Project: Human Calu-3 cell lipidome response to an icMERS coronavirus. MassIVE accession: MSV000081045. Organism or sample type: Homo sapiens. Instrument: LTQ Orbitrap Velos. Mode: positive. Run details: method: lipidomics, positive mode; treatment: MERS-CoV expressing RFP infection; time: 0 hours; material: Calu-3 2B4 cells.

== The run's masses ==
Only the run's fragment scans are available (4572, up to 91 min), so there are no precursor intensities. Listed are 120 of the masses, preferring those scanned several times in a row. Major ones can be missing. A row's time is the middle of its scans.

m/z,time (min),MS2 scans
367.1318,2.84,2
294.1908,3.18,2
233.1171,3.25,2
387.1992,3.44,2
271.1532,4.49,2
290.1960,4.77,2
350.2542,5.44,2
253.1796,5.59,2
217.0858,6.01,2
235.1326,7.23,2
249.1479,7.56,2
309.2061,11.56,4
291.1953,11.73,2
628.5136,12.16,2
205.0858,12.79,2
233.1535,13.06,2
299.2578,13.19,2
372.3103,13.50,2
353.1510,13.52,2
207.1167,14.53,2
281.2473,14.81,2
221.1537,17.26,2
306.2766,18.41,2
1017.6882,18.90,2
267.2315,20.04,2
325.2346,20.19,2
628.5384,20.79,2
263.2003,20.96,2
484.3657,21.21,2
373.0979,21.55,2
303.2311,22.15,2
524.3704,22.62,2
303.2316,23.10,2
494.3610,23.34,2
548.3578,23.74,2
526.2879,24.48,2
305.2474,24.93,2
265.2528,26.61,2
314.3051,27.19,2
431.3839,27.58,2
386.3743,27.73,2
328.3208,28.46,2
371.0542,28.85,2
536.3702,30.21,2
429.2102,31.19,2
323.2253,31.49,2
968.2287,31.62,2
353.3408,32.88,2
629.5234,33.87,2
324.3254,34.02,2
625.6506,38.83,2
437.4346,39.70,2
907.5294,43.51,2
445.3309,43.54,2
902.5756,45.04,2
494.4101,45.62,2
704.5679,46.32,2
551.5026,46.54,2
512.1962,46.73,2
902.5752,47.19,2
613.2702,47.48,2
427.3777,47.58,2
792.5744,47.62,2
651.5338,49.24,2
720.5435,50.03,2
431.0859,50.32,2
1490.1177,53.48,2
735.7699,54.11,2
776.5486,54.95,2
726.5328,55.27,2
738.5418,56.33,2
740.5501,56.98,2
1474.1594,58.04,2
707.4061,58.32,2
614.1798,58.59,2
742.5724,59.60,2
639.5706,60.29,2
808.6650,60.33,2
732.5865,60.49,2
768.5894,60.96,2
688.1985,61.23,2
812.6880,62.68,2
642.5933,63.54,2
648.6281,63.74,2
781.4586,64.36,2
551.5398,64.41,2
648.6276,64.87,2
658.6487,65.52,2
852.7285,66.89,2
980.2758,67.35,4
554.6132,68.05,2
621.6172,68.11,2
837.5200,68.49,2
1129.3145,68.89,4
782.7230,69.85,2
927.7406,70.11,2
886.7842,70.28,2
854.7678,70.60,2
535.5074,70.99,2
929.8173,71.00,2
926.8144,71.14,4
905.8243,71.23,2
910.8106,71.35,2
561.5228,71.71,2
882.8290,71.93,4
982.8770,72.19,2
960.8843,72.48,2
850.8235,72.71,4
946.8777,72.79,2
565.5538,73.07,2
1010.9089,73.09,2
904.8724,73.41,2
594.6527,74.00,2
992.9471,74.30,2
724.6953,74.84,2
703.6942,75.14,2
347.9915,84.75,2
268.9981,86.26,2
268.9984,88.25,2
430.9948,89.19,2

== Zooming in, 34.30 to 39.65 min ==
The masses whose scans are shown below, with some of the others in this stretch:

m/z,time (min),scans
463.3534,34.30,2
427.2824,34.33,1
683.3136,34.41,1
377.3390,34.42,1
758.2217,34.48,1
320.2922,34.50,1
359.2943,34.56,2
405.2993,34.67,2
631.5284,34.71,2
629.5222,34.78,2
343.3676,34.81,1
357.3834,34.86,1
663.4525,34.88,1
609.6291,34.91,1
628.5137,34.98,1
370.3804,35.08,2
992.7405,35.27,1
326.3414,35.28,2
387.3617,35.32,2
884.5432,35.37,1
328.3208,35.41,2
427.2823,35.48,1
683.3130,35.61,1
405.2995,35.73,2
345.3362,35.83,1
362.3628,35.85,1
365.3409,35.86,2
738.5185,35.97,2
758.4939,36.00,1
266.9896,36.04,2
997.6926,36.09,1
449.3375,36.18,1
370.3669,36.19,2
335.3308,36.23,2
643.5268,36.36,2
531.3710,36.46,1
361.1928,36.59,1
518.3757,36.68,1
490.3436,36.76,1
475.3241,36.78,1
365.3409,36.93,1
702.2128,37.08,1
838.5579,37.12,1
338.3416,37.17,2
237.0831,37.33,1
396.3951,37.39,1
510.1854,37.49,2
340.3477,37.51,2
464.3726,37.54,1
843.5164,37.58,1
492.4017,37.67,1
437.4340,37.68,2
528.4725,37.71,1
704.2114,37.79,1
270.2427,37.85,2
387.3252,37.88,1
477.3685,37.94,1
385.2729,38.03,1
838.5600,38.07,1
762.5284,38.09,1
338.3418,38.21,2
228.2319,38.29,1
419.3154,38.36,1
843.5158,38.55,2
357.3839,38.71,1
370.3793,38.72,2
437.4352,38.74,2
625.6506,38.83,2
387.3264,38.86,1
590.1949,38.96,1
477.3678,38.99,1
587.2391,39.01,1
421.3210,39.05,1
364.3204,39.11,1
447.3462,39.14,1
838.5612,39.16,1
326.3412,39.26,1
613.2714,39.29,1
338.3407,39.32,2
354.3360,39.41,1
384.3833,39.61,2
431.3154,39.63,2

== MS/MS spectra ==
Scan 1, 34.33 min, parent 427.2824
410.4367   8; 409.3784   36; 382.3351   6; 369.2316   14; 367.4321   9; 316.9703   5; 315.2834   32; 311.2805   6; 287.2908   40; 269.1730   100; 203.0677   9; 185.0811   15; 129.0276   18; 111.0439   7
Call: Tentative composition C25H40NaO4+. Another ion of the same compound would help confirm this.

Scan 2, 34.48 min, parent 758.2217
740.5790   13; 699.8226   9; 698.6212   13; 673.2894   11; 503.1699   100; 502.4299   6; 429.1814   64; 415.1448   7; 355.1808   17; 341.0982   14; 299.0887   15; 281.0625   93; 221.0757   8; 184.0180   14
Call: Likely siloxane background ion. This scan alone may not settle the call.

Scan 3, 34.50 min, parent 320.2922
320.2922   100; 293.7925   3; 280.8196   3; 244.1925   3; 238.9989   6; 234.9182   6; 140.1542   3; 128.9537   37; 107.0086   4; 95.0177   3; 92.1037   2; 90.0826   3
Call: Tentative composition C19H39NNaO+. Another ion of the same compound would help confirm this.

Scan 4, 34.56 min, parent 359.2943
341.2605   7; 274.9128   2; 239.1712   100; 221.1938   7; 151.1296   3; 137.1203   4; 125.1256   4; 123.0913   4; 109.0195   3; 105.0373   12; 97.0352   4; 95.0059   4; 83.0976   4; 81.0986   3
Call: Ion formula C24H39O2+; adduct and structure open. This scan alone may not settle the call. Much of the strong signal is not assigned to this ion.

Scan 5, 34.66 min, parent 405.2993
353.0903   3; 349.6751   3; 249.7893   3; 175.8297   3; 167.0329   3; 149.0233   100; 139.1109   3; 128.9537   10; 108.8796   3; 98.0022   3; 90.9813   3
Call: Tentative composition C25H41O4+. Likely class: Benzene and substituted derivatives.
Ranked candidates for C25H40O4 [M+H]+:
2-O-(2-ethylhexyl) 1-O-nonyl benzene-1,2-dicarboxylate, CCCCCCCCCOC(=O)c1ccccc1C(=O)OCC(CC)CCCC (0.11)
2-(2,14-dimethylpentadecan-4-yloxycarbonyl)benzoic acid, CC(C)CCCCCCCCCC(CC(C)C)OC(=O)c1ccccc1C(=O)O (0.06)
2-(3,14-dimethylpentadecan-4-yloxycarbonyl)benzoic acid, CCC(C)C(CCCCCCCCCC(C)C)OC(=O)c1ccccc1C(=O)O (0.05)
2-(2-methylhexadecan-8-yloxycarbonyl)benzoic acid, CCCCCCCCC(CCCCCC(C)C)OC(=O)c1ccccc1C(=O)O (0.05)
2-(5-ethyl-13-methyltetradecan-7-yl)oxycarbonylbenzoic acid, CCCCC(CC)CC(CCCCCC(C)C)OC(=O)c1ccccc1C(=O)O (0.05)
something else (0.68)
Peak formulas, by exact mass:
149.0233 C8H5O3+

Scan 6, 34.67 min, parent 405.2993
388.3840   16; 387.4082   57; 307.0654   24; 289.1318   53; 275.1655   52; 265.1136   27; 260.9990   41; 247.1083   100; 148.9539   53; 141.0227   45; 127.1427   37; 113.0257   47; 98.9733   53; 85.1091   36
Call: Tentative composition C25H41O4+. This scan alone may not settle the call. Much of the strong signal is not assigned to this ion.

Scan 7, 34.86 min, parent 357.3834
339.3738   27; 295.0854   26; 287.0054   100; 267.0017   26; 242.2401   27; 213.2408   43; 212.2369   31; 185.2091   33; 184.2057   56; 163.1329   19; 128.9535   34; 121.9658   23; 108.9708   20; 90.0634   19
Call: Losses from the precursor: H2O to 339.3738. Formula: undetermined. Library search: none.

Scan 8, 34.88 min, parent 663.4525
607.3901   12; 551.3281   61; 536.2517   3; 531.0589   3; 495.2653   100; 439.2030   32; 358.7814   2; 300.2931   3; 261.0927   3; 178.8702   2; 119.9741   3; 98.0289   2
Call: [M+H]+ of C42H63O4P; probably Tris(2,4-di-tert-butylphenyl)phosphate, CC(C)(C)c1ccc(OP(=O)(Oc2ccc(C(C)(C)C)cc2C(C)(C)C)Oc2ccc(C(C)(C)C)cc2C(C)(C)C)c(C(C)(C)C)c1 or a near isomer. Likely class: Organic phosphoric acids and derivatives.
Ranked candidates for C42H63O4P [M+H]+:
Tris(2,4-di-tert-butylphenyl)phosphate, CC(C)(C)c1ccc(OP(=O)(Oc2ccc(C(C)(C)C)cc2C(C)(C)C)Oc2ccc(C(C)(C)C)cc2C(C)(C)C)c(C(C)(C)C)c1 (0.40)
tris(3,5-ditert-butylphenyl) phosphate, CC(C)(C)c1cc(OP(=O)(Oc2cc(C(C)(C)C)cc(C(C)(C)C)c2)Oc2cc(C(C)(C)C)cc(C(C)(C)C)c2)cc(C(C)(C)C)c1 (0.04)
something else (0.56)
Peak formulas, by exact mass:
439.2030 C26H32O4P+
495.2653 C30H40O4P+ (loss of C12H24)
551.3281 C34H48O4P+ (loss of C8H16)
607.3901 C38H56O4P+ (loss of C4H8)

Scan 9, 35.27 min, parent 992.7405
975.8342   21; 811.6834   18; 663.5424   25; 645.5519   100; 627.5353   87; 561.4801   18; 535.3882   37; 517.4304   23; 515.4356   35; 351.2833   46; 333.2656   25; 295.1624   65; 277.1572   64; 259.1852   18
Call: Tentative composition C57H102NO12+. This scan alone may not settle the call.
Peak formulas, by exact mass:
333.2656 C21H35NO2+•
627.5353 C41H71O4+

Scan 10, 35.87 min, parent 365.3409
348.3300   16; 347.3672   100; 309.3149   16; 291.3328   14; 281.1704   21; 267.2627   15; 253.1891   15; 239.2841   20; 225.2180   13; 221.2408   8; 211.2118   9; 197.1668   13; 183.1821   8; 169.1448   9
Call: Formula: undetermined. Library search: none.

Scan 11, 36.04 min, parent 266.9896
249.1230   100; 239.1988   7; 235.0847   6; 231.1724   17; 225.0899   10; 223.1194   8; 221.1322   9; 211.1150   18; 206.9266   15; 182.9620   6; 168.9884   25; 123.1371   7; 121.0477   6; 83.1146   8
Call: Likely inorganic or metal-containing ion. This scan alone may not settle the call.

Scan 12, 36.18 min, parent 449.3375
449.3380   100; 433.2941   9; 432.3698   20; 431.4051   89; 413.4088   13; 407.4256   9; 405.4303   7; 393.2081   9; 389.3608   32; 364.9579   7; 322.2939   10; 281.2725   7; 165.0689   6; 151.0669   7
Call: Tentative composition C26H45N2O4+. This scan alone may not settle the call. Much of the strong signal is not assigned to this ion.

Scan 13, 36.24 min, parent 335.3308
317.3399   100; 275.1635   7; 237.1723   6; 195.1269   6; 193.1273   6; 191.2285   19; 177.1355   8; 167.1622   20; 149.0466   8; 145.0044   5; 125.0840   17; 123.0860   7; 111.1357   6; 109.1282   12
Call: Ion formula C23H43O+; adduct and structure open. This scan alone may not settle the call. Much of the strong signal is not assigned to this ion.

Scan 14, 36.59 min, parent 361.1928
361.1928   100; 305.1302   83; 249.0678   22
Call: Tentative composition C21H30O3P+. Likely class: Benzene and substituted derivatives.
Ranked candidates for C21H29O3P [M+H]+:
CC(C)(C)c1ccc(OP(C)(=O)Oc2ccc(C(C)(C)C)cc2)cc1 (0.19)
CC(C)(C)c1ccccc1OP(C)(=O)Oc1ccccc1C(C)(C)C (in silico) (0.03)
something else (0.78)
Peak formulas, by exact mass:
249.0678 C13H14O3P+ (loss of C8H16)
305.1302 C17H22O3P+ (loss of C4H8)
361.1928 C21H30O3P+ (precursor)

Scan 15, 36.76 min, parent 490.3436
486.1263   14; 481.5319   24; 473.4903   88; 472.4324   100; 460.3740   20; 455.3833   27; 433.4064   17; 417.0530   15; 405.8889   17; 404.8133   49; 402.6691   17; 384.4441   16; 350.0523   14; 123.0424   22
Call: Tentative composition C29H49NO3P+. Another ion of the same compound would help confirm this.

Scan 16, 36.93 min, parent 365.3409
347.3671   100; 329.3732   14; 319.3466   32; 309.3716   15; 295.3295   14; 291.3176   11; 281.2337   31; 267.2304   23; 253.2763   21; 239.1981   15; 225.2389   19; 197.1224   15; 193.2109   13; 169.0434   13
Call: Ion formula C24H45O2+; adduct and structure open. This scan alone may not settle the call. Much of the strong signal is not assigned to this ion.

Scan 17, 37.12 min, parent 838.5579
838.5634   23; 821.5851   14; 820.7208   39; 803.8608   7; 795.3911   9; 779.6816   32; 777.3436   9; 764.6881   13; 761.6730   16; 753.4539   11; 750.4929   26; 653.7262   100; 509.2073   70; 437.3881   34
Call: Tentative composition C46H81NO10P+. This scan alone may not settle the call. Much of the strong signal is not assigned to this ion.

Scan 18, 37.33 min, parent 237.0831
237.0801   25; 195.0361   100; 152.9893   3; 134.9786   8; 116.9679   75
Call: Likely inorganic or metal-containing ion.

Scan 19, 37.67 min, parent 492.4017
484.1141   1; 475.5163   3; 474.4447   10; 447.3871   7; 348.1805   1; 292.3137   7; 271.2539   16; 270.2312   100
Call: Ion C28H55NNaO4+, likely [M+Na]+ of C28H55NO4; structure open. Likely class: Fatty Acyls. Another ion of the same compound would help confirm this.

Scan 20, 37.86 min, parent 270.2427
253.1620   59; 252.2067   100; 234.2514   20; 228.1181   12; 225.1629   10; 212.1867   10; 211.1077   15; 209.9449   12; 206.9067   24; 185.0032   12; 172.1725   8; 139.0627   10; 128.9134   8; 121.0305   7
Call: Tentative composition C16H32NO2+.

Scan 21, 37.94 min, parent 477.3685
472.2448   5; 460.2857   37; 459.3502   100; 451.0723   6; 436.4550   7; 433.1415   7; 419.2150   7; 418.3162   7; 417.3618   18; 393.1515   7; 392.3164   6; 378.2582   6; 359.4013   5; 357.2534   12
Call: Tentative composition C28H49N2O4+. This scan alone may not settle the call.

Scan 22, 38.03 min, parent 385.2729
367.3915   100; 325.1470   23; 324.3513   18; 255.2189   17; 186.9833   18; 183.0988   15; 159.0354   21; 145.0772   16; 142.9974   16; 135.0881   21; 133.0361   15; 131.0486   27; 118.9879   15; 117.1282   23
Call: Tentative composition C25H37O3+. Much of the strong signal is not assigned to this ion.

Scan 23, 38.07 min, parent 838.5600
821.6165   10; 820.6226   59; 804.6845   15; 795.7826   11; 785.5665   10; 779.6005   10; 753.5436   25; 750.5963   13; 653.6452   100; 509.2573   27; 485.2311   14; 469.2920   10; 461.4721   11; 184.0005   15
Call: Tentative composition C46H81NO10P+. Another ion of the same compound would help confirm this. Much of the strong signal is not assigned to this ion.

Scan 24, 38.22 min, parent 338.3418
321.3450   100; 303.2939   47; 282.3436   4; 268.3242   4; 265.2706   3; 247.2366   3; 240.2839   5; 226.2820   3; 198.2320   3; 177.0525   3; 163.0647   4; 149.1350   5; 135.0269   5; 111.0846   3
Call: Tentative composition C22H44NO+. This scan alone may not settle the call. Much of the strong signal is not assigned to this ion.

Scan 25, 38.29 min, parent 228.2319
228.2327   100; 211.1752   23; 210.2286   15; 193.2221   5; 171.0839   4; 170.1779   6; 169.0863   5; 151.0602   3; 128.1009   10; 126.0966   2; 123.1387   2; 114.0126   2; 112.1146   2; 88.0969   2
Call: Tentative composition C14H30NO+. This scan alone may not settle the call.

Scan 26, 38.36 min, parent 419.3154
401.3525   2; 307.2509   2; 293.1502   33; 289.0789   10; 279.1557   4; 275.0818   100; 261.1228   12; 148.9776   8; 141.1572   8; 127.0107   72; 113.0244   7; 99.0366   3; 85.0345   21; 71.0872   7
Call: Tentative composition C26H43O4+. This scan alone may not settle the call. Much of the strong signal is not assigned to this ion.

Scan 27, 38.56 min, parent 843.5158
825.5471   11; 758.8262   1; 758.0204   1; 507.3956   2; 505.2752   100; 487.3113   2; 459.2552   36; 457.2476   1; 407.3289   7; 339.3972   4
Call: Tentative composition C46H77NaO10P+. This scan alone may not settle the call.

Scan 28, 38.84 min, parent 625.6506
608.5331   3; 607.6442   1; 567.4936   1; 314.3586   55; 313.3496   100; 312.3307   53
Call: Tentative composition C40H83N2O2+. What was isolated is the M+2 isotope of that ion.

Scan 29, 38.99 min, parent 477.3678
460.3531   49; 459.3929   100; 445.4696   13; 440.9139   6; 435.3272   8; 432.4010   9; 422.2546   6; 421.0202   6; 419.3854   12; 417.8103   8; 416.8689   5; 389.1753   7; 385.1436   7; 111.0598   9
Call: Tentative composition C28H49N2O4+. This scan alone may not settle the call. Much of the strong signal is not assigned to this ion.

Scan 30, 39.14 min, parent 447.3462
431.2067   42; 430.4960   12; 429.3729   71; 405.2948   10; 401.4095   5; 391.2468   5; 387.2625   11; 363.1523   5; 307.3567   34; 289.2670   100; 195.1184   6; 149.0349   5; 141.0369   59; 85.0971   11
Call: Tentative composition C28H47O4+. This scan alone may not settle the call. Much of the strong signal is not assigned to this ion.

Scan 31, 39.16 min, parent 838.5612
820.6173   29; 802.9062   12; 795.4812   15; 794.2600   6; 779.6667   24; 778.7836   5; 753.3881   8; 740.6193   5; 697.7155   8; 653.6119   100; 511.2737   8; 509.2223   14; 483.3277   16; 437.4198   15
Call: Tentative composition C46H81NO10P+. This scan alone may not settle the call.
Peak formulas, by exact mass:
653.6119 C44H79NO2+•

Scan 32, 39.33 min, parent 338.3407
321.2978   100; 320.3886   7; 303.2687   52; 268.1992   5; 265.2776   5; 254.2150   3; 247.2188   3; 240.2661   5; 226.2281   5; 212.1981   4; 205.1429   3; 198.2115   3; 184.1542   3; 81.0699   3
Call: Ion formula C22H44NO+; adduct and structure open. This scan alone may not settle the call. Much of the strong signal is not assigned to this ion.

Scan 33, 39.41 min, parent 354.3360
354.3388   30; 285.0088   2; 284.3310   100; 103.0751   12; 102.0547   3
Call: Ion C22H44NO2+, likely [M+H]+ of C22H43NO2; structure open.
Peak formulas, by exact mass:
103.0751 C5H11O2+
284.3310 C19H42N+ (loss of C3H2O2)
354.3388 C22H44NO2+ (precursor)

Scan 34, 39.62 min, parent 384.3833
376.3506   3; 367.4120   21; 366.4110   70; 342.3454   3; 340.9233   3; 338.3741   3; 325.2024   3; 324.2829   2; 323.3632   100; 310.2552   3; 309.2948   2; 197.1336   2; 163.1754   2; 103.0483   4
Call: Tentative composition C24H50NO2+. Much of the strong signal is not assigned to this ion.

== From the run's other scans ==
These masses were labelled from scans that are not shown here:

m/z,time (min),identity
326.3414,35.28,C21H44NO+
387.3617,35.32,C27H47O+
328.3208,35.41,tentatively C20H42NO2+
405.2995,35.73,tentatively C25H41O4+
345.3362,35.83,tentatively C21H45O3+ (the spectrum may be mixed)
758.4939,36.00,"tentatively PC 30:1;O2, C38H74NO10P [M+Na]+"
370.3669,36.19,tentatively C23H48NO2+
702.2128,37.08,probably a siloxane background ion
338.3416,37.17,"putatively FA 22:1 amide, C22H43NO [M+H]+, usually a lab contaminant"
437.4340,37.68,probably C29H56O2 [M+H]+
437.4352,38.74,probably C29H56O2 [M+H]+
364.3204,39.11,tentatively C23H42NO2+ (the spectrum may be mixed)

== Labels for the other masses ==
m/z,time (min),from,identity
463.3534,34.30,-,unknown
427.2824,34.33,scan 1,tentatively C25H40NaO4+
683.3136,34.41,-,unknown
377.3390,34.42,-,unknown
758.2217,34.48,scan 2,probably a siloxane background ion
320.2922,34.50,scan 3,tentatively C19H39NNaO+
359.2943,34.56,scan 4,probably C24H39O2+ (the spectrum may be mixed)
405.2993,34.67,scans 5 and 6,tentatively C25H41O4+
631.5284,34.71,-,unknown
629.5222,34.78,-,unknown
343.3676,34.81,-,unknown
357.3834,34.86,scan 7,unknown
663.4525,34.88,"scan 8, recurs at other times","likely Tris(2,4-di-tert-butylphenyl)phosphate or an isomer, C42H63O4P [M+H]+, usually a lab contaminant (perhaps background, or a peak's tail)"
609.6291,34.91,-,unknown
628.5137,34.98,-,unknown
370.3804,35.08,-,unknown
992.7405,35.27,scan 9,tentatively C57H102NO12+
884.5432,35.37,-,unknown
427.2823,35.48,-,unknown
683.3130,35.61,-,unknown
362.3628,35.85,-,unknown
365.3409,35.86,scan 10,unknown
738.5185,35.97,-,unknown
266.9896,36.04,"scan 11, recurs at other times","probably an inorganic or metal-containing ion (perhaps background, or a peak's tail)"
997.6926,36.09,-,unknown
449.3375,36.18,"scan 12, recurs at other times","tentatively C26H45N2O4+ (the spectrum may be mixed) (perhaps background, or a peak's tail)"
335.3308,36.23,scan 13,probably C23H43O+ (the spectrum may be mixed)
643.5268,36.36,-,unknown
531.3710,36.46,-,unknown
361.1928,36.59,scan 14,tentatively C21H30O3P+
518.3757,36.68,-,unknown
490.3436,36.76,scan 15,tentatively C29H49NO3P+
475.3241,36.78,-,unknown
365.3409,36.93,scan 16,probably C24H45O2+ (the spectrum may be mixed)
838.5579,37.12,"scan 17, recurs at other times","tentatively C46H81NO10P+ (the spectrum may be mixed) (perhaps background, or a peak's tail)"
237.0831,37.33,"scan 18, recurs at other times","probably an inorganic or metal-containing ion (perhaps background, or a peak's tail)"
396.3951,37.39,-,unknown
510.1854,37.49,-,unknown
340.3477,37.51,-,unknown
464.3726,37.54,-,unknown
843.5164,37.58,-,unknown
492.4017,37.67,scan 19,probably C28H55NO4 [M+Na]+
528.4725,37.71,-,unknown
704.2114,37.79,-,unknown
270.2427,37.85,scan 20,tentatively C16H32NO2+
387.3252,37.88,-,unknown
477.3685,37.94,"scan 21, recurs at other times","tentatively C28H49N2O4+ (perhaps background, or a peak's tail)"
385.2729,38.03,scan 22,tentatively C25H37O3+ (the spectrum may be mixed)
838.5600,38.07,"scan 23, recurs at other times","tentatively C46H81NO10P+ (the spectrum may be mixed) (perhaps background, or a peak's tail)"
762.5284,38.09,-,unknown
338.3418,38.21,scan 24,tentatively C22H44NO+ (the spectrum may be mixed)
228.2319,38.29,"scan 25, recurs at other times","tentatively C14H30NO+ (perhaps background, or a peak's tail)"
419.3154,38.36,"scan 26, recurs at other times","tentatively C26H43O4+ (the spectrum may be mixed) (perhaps background, or a peak's tail)"
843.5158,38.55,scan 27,tentatively C46H77NaO10P+
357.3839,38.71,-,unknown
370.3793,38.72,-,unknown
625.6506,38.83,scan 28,perhaps an isotope peak of C40H83N2O2+
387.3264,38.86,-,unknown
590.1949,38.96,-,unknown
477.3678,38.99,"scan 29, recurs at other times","tentatively C28H49N2O4+ (the spectrum may be mixed) (perhaps background, or a peak's tail)"
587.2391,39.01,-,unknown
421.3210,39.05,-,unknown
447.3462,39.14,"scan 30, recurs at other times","tentatively C28H47O4+ (the spectrum may be mixed) (perhaps background, or a peak's tail)"
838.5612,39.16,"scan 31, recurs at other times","tentatively C46H81NO10P+ (perhaps background, or a peak's tail)"
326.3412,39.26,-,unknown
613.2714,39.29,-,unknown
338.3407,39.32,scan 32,probably C22H44NO+ (the spectrum may be mixed)
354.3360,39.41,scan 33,probably C22H43NO2 [M+H]+
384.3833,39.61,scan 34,tentatively C24H50NO2+ (the spectrum may be mixed)
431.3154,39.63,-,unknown